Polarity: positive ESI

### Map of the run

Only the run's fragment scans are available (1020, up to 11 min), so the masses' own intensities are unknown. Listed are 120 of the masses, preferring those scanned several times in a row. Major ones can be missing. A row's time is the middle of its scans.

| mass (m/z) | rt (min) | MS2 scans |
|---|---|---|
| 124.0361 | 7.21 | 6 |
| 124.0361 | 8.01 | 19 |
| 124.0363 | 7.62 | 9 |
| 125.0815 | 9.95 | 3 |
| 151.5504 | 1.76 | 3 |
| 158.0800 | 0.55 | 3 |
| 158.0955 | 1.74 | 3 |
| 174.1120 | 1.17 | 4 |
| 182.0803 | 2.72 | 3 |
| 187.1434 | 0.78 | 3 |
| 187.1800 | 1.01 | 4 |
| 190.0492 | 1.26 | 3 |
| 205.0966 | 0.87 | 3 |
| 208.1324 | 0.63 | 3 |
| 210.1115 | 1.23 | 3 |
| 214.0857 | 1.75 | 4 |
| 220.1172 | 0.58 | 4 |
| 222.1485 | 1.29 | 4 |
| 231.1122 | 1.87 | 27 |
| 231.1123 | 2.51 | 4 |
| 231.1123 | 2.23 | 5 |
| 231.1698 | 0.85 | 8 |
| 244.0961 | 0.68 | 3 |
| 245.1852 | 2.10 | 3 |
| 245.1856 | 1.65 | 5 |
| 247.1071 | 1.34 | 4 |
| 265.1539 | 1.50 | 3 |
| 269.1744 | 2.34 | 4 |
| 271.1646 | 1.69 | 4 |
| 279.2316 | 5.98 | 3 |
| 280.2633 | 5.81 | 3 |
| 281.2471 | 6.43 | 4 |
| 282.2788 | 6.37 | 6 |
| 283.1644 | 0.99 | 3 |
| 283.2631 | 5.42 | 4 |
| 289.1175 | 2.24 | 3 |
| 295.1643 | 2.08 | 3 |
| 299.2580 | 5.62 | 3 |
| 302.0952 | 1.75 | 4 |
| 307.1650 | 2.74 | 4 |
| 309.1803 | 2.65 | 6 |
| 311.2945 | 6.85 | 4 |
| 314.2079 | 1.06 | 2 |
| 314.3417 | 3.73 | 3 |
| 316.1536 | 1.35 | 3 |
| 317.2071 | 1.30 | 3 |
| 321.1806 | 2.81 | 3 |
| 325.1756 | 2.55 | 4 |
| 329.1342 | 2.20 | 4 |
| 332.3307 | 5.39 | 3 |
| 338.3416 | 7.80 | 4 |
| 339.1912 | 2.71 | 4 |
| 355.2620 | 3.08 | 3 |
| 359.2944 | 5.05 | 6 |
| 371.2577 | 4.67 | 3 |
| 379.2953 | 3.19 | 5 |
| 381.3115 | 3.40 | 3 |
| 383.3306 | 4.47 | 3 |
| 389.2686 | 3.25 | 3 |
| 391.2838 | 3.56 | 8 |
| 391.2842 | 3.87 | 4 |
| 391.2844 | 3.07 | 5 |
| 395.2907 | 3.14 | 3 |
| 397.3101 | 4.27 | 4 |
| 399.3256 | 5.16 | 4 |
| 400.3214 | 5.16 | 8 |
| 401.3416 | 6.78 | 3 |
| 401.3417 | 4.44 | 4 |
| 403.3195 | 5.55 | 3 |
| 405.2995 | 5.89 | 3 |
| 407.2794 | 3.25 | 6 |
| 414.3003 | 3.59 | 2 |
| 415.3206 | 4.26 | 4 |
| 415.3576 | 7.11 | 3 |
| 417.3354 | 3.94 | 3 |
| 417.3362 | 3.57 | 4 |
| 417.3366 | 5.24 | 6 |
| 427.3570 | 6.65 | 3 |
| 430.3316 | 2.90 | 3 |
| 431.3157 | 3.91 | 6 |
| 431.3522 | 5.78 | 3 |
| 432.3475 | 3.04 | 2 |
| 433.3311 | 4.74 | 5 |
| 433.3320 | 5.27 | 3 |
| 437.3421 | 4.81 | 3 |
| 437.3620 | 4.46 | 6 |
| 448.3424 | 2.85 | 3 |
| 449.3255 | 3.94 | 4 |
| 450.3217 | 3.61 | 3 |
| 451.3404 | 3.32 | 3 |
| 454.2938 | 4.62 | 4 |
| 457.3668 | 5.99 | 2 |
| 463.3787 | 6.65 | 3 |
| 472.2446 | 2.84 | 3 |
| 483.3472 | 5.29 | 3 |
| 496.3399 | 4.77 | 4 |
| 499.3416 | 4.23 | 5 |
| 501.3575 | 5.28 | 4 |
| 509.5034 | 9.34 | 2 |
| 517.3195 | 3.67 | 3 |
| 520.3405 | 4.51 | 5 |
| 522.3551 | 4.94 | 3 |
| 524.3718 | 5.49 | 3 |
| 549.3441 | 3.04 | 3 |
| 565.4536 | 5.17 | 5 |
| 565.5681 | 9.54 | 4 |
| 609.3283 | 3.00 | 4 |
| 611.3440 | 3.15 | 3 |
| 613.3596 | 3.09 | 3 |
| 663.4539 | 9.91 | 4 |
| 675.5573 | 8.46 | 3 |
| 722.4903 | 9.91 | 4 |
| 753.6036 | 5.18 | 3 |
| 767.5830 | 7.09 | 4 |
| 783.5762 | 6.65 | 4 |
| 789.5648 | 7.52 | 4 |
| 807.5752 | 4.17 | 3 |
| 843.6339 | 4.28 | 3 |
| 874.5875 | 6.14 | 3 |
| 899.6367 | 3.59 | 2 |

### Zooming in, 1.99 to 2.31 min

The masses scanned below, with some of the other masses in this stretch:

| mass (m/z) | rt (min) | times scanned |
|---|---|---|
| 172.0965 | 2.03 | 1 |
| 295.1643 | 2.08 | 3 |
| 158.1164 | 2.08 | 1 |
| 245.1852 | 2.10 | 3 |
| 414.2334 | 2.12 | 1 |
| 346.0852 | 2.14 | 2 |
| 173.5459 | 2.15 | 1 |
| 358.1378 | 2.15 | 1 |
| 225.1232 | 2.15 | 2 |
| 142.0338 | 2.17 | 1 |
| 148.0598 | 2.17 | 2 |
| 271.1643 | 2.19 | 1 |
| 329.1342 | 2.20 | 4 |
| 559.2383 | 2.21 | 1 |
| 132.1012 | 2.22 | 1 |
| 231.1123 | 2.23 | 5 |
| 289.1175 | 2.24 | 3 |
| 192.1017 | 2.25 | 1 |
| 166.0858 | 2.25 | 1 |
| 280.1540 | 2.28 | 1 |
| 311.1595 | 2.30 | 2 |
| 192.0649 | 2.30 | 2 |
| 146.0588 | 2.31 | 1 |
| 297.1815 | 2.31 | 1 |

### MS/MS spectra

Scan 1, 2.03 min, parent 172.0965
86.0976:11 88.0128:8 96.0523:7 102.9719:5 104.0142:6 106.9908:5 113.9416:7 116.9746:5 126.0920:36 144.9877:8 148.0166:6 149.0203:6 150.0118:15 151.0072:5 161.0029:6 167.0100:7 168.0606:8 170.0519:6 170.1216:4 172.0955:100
Tentative composition C8H14NO3+.

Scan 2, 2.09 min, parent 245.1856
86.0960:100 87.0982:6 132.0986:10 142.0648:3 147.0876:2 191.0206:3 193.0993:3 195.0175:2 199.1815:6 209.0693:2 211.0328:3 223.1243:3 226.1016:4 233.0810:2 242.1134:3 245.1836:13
C12H25N2O3+; most likely C12H24N2O3 as [M+H]+. No structure assigned. A better scan would help confirm this. (p = 0.86).
Ranked candidates for C12H24N2O3 [M+H]+: Leucylleucine, CC(C)CC(N)C(=O)NC(CC(C)C)C(=O)O (0.12); H-Leu-Ile-OH, CCC(C)C(NC(=O)C(N)CC(C)C)C(=O)O (0.11); none of these (0.77)
Fragment ions: 86.0960 C5H12N+; 245.1836 C12H25N2O3+ precursor

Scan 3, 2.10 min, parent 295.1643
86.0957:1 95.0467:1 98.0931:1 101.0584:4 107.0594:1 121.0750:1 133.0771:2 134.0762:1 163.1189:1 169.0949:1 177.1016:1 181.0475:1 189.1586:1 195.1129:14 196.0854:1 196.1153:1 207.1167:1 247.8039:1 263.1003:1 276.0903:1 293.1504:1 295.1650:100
Tentative formulas, best first: C15H23N2O4+ 0.72. Top candidate: [M+H]+ of C15H22N2O4. If C15H23N2O4+: fragment formulas: 195.1129 C10H15N2O2+, 177.1016 C10H13N2O+, 121.0750 C7H9N2+, 101.0584 C5H9O2+, 86.0957 C5H12N+.

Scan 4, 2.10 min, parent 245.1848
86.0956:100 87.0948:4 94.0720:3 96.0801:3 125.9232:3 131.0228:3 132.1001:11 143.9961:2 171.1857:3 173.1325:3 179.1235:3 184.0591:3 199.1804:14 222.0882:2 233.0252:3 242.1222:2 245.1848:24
C12H25N2O3+; most likely C12H24N2O3 as [M+H]+. No structure assigned. (p = 0.84). Likely class: Carboxylic acids and derivatives. A better scan would help confirm this.
Ranked candidates for C12H24N2O3 [M+H]+: Leucylleucine, CC(C)CC(N)C(=O)NC(CC(C)C)C(=O)O (0.12); H-Leu-Ile-OH, CCC(C)C(NC(=O)C(N)CC(C)C)C(=O)O (0.11); none of these (0.77)
Fragment ions: 86.0956 C5H12N+; 199.1804 C11H23N2O+ (CH2O2 lost); 245.1848 C12H25N2O3+ precursor

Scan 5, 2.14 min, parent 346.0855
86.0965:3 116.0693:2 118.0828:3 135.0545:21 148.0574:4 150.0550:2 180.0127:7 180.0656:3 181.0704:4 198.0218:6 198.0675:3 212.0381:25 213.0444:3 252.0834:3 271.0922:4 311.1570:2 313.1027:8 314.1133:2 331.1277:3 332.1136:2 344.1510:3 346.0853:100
Ion formula C16H16N3O4S+; adduct and structure open. A better scan would help confirm this.

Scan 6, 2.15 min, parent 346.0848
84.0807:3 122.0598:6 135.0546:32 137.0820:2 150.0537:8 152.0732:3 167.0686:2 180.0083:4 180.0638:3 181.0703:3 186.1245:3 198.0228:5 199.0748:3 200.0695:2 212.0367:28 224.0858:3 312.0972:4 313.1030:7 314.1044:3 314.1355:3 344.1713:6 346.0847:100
C16H16N3O4S+; most likely C16H15N3O4S as [M+H]+. No structure assigned. (p = 0.93).
Ranked candidates for C16H15N3O4S [M+H]+: COc1c(C(=O)O)cnc(CSc2nc3ccc(O)cc3[nH]2)c1C (in silico) (0.19); none of these (0.81)
Fragment ions: 84.0807 C5H10N+; 122.0598 C7H8NO+; 135.0546 C7H7N2O+; 150.0537 C8H8NO2+; 198.0228 C11H6N2S+•; 199.0748 C13H11O2+; 212.0367 C9H10NO3S+; 312.0972 C16H14N3O4+ (H2S lost); 313.1030 C16H15N3O4+•; 346.0847 C16H16N3O4S+ precursor

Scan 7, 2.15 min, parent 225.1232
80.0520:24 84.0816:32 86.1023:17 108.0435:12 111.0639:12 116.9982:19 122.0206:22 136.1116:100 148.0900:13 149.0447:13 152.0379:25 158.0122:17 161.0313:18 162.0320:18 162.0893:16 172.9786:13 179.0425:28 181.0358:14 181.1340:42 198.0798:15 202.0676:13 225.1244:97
Losses from the precursor: CO2 to 181.1340. Fragments with one fitting formula: 136.1116 C9H14N+.

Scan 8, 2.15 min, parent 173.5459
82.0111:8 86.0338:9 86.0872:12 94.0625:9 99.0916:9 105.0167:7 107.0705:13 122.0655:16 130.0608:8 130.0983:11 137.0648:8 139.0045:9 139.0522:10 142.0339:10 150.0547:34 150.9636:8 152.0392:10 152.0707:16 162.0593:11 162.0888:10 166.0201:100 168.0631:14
No annotation.

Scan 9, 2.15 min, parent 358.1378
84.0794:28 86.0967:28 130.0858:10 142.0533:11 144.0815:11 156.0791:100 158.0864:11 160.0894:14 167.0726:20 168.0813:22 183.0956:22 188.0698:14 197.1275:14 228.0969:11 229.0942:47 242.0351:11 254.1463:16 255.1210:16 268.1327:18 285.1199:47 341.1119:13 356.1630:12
Losses from the precursor: NH3 to 341.1119, C5H7NO3 to 229.0942. Fragments with one fitting formula: 86.0967 C5H12N+. Commonly read as 86.0967 (leucine or isoleucine immonium), though other structures fit.

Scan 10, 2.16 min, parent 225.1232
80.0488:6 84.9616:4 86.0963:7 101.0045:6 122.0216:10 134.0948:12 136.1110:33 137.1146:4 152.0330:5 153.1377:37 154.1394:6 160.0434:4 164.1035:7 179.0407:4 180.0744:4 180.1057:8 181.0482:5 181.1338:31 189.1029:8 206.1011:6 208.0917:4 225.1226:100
C11H17N2O3+; most likely C11H16N2O3 as [M+H]+. No structure assigned. A better scan would help confirm this. (p = 0.72).
Fragment ions: 80.0488 C5H6N+; 86.0963 C5H12N+; 136.1110 C9H14N+ (C2H3NO3 lost); 152.0330 C7H6NO3+ (C4H11N lost); 153.1377 C9H17N2+ (C2O3 lost); 181.1338 C10H17N2O+ (CO2 lost); 225.1226 C11H17N2O3+ precursor

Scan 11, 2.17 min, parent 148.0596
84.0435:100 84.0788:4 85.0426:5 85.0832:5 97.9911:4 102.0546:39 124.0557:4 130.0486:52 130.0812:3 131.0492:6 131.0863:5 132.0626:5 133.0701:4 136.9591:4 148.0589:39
Best structure, with high confidence: glutamic acid, NC(CCC(=O)O)C(=O)O (C5H9NO4, [M+H]+). (p = 0.91).
Ranked candidates for C5H9NO4 [M+H]+: glutamic acid, NC(CCC(=O)O)C(=O)O (0.91); none of these (0.09)
Fragment ions: 84.0435 C4H6NO+ (CH2O2 + H2O lost); 102.0546 C4H8NO2+ (CH2O2 lost); 130.0486 C5H8NO3+ (H2O lost); 148.0589 C5H10NO4+ precursor

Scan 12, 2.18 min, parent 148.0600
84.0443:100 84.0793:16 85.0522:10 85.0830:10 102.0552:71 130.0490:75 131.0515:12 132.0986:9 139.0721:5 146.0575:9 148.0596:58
Best structure, with high confidence: glutamic acid, NC(CCC(=O)O)C(=O)O (C5H9NO4, [M+H]+). (p = 0.91).
Ranked candidates for C5H9NO4 [M+H]+: glutamic acid, NC(CCC(=O)O)C(=O)O (0.91); none of these (0.09)
Fragment ions: 84.0443 C4H6NO+ (CH2O2 + H2O lost); 102.0552 C4H8NO2+ (CH2O2 lost); 130.0490 C5H8NO3+ (H2O lost); 148.0596 C5H10NO4+ precursor

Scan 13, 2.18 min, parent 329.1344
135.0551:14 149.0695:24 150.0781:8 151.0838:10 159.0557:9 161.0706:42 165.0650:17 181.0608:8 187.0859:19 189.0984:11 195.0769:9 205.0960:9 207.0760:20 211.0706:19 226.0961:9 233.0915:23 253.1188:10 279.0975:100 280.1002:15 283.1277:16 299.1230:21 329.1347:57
C14H21N2O7+; most likely C14H20N2O7 as [M+H]+. No structure assigned. (p = 0.92).
Ranked candidates for C14H20N2O7 [M+H]+: CC=C(NC1=C(OC)C(=NCC(=O)O)CC(O)(CO)C1)C(=O)O (0.21); COC1=C(NC(C(=O)O)C(C)O)C=C(CO)CC1=NCC(=O)O (in silico) (0.07); none of these (0.72)
Fragment ions: 135.0551 C7H7N2O+; 149.0695 C8H9N2O+; 161.0706 C9H9N2O+; 165.0650 C8H9N2O2+; 181.0608 C8H9N2O3+; 187.0859 C11H11N2O+; 195.0769 C9H11N2O3+; 205.0960 C11H13N2O2+; 207.0760 C10H11N2O3+; 211.0706 C9H11N2O4+; 233.0915 C12H13N2O3+; 253.1188 C12H17N2O4+ (C2H4O3 lost); 279.0975 C13H15N2O5+; 283.1277 C13H19N2O5+ (CH2O2 lost); 299.1230 C13H19N2O6+ (CH2O lost); 329.1347 C14H21N2O7+ precursor

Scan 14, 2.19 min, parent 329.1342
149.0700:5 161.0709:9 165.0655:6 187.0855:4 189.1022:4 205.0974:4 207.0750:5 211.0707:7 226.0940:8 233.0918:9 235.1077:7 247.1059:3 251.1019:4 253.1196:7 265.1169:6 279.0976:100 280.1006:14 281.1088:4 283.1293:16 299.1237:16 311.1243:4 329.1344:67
C14H21N2O7+; most likely C14H20N2O7 as [M+H]+. No structure assigned. (p = 0.94).
Ranked candidates for C14H20N2O7 [M+H]+: CC=C(NC1=C(OC)C(=NCC(=O)O)CC(O)(CO)C1)C(=O)O (0.21); COC1=C(NC(C(=O)O)C(C)O)C=C(CO)CC1=NCC(=O)O (in silico) (0.07); none of these (0.72)
Fragment ions: 149.0700 C8H9N2O+; 161.0709 C9H9N2O+; 165.0655 C8H9N2O2+; 205.0974 C11H13N2O2+; 207.0750 C10H11N2O3+; 211.0707 C9H11N2O4+; 233.0918 C12H13N2O3+; 235.1077 C12H15N2O3+ (C2H6O4 lost); 251.1019 C12H15N2O4+ (C2H6O3 lost); 265.1169 C13H17N2O4+ (CH2O2 + H2O lost); 279.0976 C13H15N2O5+; 283.1293 C13H19N2O5+ (CH2O2 lost); 299.1237 C13H19N2O6+ (CH2O lost); 311.1243 C14H19N2O6+ (H2O lost); 329.1344 C14H21N2O7+ precursor

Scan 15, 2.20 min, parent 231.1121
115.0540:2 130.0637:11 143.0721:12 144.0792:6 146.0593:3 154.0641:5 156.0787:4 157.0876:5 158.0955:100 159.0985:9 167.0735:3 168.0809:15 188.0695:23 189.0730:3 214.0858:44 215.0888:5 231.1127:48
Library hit: Tetrahydroharman-3-carboxylic acid; C13H14N2O2; [M+H]+; CC1NC(C(=O)O)Cc2c1[nH]c1ccccc21.
Fragment ions: 130.0637 C9H8N+ indolylmethyl (quinolinium); 143.0721 C10H9N+•; 146.0593 C9H8NO+ (C4H7NO lost); 154.0641 C11H8N+ (C2H7NO2 lost); 158.0955 C11H12N+ (C2H3NO2 lost); 168.0809 C12H10N+ (CH5NO2 lost); 188.0695 C11H10NO2+ (C2H5N lost); 214.0858 C13H12NO2+ (NH3 lost); 231.1127 C13H15N2O2+ precursor

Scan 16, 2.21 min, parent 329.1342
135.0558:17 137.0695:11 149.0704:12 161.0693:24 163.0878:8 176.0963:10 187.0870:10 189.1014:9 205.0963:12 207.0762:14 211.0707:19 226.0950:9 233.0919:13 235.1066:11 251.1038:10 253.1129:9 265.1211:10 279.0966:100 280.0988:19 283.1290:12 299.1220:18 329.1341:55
C14H21N2O7+; most likely C14H20N2O7 as [M+H]+. No structure assigned. (p = 0.92).
Ranked candidates for C14H20N2O7 [M+H]+: CC=C(NC1=C(OC)C(=NCC(=O)O)CC(O)(CO)C1)C(=O)O (0.21); COC1=C(NC(C(=O)O)C(C)O)C=C(CO)CC1=NCC(=O)O (in silico) (0.07); none of these (0.72)
Fragment ions: 135.0558 C7H7N2O+; 137.0695 C7H9N2O+; 149.0704 C8H9N2O+; 189.1014 C11H13N2O+; 205.0963 C11H13N2O2+; 207.0762 C10H11N2O3+; 211.0707 C9H11N2O4+; 233.0919 C12H13N2O3+; 235.1066 C12H15N2O3+ (C2H6O4 lost); 279.0966 C13H15N2O5+; 283.1290 C13H19N2O5+ (CH2O2 lost); 299.1220 C13H19N2O6+ (CH2O lost); 329.1341 C14H21N2O7+ precursor

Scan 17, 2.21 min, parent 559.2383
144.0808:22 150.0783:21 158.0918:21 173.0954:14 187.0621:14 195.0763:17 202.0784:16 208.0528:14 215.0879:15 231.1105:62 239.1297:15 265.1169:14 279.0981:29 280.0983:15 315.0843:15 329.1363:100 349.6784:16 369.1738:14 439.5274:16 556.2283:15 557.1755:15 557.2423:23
Fragments with one fitting formula: 158.0918 C6H12N3O2+, 144.0808 C10H10N+.

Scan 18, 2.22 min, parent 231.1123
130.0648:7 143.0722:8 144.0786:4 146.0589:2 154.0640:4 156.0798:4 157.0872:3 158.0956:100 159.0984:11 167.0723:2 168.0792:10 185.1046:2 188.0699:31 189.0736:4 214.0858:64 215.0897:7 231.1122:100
Level 2: Tetrahydroharman-3-carboxylic acid | C13H14N2O2 | [M+H]+ | CC1NC(C(=O)O)Cc2c1[nH]c1ccccc21.
Fragment ions: 130.0648 C9H8N+ indolylmethyl (quinolinium); 146.0589 C9H8NO+ (C4H7NO lost); 154.0640 C11H8N+ (C2H7NO2 lost); 158.0956 C11H12N+ (C2H3NO2 lost); 168.0792 C12H10N+ (CH5NO2 lost); 188.0699 C11H10NO2+ (C2H5N lost); 214.0858 C13H12NO2+ (NH3 lost); 231.1122 C13H15N2O2+ precursor

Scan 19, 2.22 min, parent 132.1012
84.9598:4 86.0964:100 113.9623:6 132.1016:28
C6H14NO2+; most likely C6H13NO2 as [M+H]+. No structure assigned. (p = 0.94).
Ranked candidates for C6H13NO2 [M+H]+: Leucine, CC(C)CC(N)C(=O)O (0.30); none of these (0.70)
Fragment ions: 86.0964 C5H12N+ (CH2O2 lost); 132.1016 C6H14NO2+ precursor

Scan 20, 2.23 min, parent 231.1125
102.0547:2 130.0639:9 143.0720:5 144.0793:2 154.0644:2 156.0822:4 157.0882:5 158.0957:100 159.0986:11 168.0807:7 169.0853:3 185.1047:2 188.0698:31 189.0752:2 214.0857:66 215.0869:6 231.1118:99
Neutral formula C13H14N2O2 ([M+H]+); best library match Tetrahydroharman-3-carboxylic acid, SMILES CC1NC(C(=O)O)Cc2c1[nH]c1ccccc21.
Fragment ions: 102.0547 C4H8NO2+; 130.0639 C9H8N+ indolylmethyl (quinolinium); 144.0793 C10H10N+ (C3H5NO2 lost); 154.0644 C11H8N+ (C2H7NO2 lost); 158.0957 C11H12N+ (C2H3NO2 lost); 168.0807 C12H10N+ (CH5NO2 lost); 188.0698 C11H10NO2+ (C2H5N lost); 214.0857 C13H12NO2+ (NH3 lost); 231.1118 C13H15N2O2+ precursor

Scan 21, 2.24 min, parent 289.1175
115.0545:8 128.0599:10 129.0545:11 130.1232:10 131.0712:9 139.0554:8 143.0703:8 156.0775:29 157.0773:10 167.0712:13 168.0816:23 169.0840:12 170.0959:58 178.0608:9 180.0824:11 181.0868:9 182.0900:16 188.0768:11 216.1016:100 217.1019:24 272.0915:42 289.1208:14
C15H17N2O4+; most likely C15H16N2O4 as [M+H]+. No structure assigned. (p = 0.80).
Fragment ions: 115.0545 C9H7+; 129.0545 C6H9O3+; 143.0703 C7H11O3+; 170.0959 C12H12N+; 216.1016 C13H14NO2+ (C2H3NO2 lost); 272.0915 C15H14NO4+ (NH3 lost)

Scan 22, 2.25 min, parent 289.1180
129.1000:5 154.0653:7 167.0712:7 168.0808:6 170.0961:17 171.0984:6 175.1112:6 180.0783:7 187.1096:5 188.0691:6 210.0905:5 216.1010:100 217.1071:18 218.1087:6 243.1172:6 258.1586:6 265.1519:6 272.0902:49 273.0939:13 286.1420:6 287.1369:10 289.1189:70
[M+H]+ of C15H16N2O4; best candidate, uncertain: O=C(O)CCC1NC(C(=O)O)Cc2c1[nH]c1ccccc21. (p = 0.53).
Ranked candidates for C15H16N2O4 [M+H]+: O=C(O)CCC1NC(C(=O)O)Cc2c1[nH]c1ccccc21 (0.53); O=C(O)CCC1(C(=O)O)NCCc2c1[nH]c1ccccc21 (0.04); none of these (0.43)
Fragment ions: 154.0653 C11H8N+; 168.0808 C12H10N+; 170.0961 C12H12N+; 175.1112 C12H15O+; 188.0691 C11H10NO2+; 210.0905 C14H12NO+ (CH5NO3 lost); 216.1010 C13H14NO2+ (C2H3NO2 lost); 272.0902 C15H14NO4+ (NH3 lost); 289.1189 C15H17N2O4+ precursor

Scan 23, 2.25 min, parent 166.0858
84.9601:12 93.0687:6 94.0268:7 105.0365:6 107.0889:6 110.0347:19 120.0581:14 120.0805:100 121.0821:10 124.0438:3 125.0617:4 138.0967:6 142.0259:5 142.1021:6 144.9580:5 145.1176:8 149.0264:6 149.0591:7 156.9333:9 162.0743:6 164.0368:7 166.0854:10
Ion formula C9H12NO2+; adduct and structure open. (p = 1.00).
Ranked candidates: Cinnamic acid, O=C(O)C=Cc1ccccc1 as [M+NH4]+ (0.23); Phenylalanine, NC(Cc1ccccc1)C(=O)O as [M+H]+ (0.03); none of these (0.74)
Fragment ions: 93.0687 C7H9+ (C2H3NO2 lost); 120.0805 C8H10N+ (CH2O2 lost); 149.0591 C9H9O2+ (NH3 lost); 166.0854 C9H12NO2+ precursor

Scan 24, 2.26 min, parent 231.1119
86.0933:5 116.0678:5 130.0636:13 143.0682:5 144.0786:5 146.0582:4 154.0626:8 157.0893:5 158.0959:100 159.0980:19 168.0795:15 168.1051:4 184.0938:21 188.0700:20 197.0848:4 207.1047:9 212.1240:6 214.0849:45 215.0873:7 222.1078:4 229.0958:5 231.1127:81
[M+H]+ of C13H14N2O2, probably Tetrahydroharman-3-carboxylic acid, CC1NC(C(=O)O)Cc2c1[nH]c1ccccc21. A better scan would help confirm this. (p = 0.77).
Ranked candidates for C13H14N2O2 [M+H]+: Tetrahydroharman-3-carboxylic acid, CC1NC(C(=O)O)Cc2c1[nH]c1ccccc21 (0.77); none of these (0.23)
Fragment ions: 158.0959 C11H12N+ (C2H3NO2 lost); 168.0795 C12H10N+ (CH5NO2 lost); 188.0700 C11H10NO2+ (C2H5N lost); 214.0849 C13H12NO2+ (NH3 lost); 231.1127 C13H15N2O2+ precursor

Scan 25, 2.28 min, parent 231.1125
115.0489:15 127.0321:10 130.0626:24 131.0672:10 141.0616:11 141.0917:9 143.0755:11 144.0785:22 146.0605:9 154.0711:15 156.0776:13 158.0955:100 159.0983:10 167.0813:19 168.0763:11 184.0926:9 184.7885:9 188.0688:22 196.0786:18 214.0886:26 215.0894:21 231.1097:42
Tentatively Tetrahydroharman-3-carboxylic acid, CC1NC(C(=O)O)Cc2c1[nH]c1ccccc21 or a related isomer (C13H14N2O2, [M+H]+).

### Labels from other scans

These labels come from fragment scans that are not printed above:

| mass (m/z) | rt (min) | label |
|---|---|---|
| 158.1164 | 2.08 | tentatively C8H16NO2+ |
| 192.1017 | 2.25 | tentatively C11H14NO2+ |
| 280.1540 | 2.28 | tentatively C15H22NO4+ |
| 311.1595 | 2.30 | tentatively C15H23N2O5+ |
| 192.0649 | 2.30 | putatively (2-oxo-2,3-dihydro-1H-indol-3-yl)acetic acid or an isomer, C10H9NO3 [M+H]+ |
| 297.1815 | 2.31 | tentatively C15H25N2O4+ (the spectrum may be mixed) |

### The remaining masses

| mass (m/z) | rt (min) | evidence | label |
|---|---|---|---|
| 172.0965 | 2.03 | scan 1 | tentatively C8H14NO3+ |
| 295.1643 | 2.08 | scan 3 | unlabelled |
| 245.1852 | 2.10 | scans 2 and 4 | probably C12H24N2O3 [M+H]+ |
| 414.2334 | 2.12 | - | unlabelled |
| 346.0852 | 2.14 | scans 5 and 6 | probably C16H15N3O4S [M+H]+ |
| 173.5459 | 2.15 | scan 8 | unlabelled |
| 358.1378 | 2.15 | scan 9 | unlabelled |
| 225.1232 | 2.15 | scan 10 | probably C11H16N2O3 [M+H]+ |
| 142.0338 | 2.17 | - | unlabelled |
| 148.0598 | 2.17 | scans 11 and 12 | glutamic acid, C5H9NO4 [M+H]+ |
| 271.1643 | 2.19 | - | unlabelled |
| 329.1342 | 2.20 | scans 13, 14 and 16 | probably C14H20N2O7 [M+H]+ |
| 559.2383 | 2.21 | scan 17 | unlabelled |
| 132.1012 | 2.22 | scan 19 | probably C6H13NO2 [M+H]+ |
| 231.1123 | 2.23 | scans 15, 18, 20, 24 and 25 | putatively Tetrahydroharman-3-carboxylic acid, C13H14N2O2 [M+H]+ |
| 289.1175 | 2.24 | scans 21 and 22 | tentatively O=C(O)CCC1NC(C(=O)O)Cc2c1[nH]c1ccccc21, C15H16N2O4 [M+H]+ |
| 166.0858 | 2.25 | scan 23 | C9H12NO2+ |
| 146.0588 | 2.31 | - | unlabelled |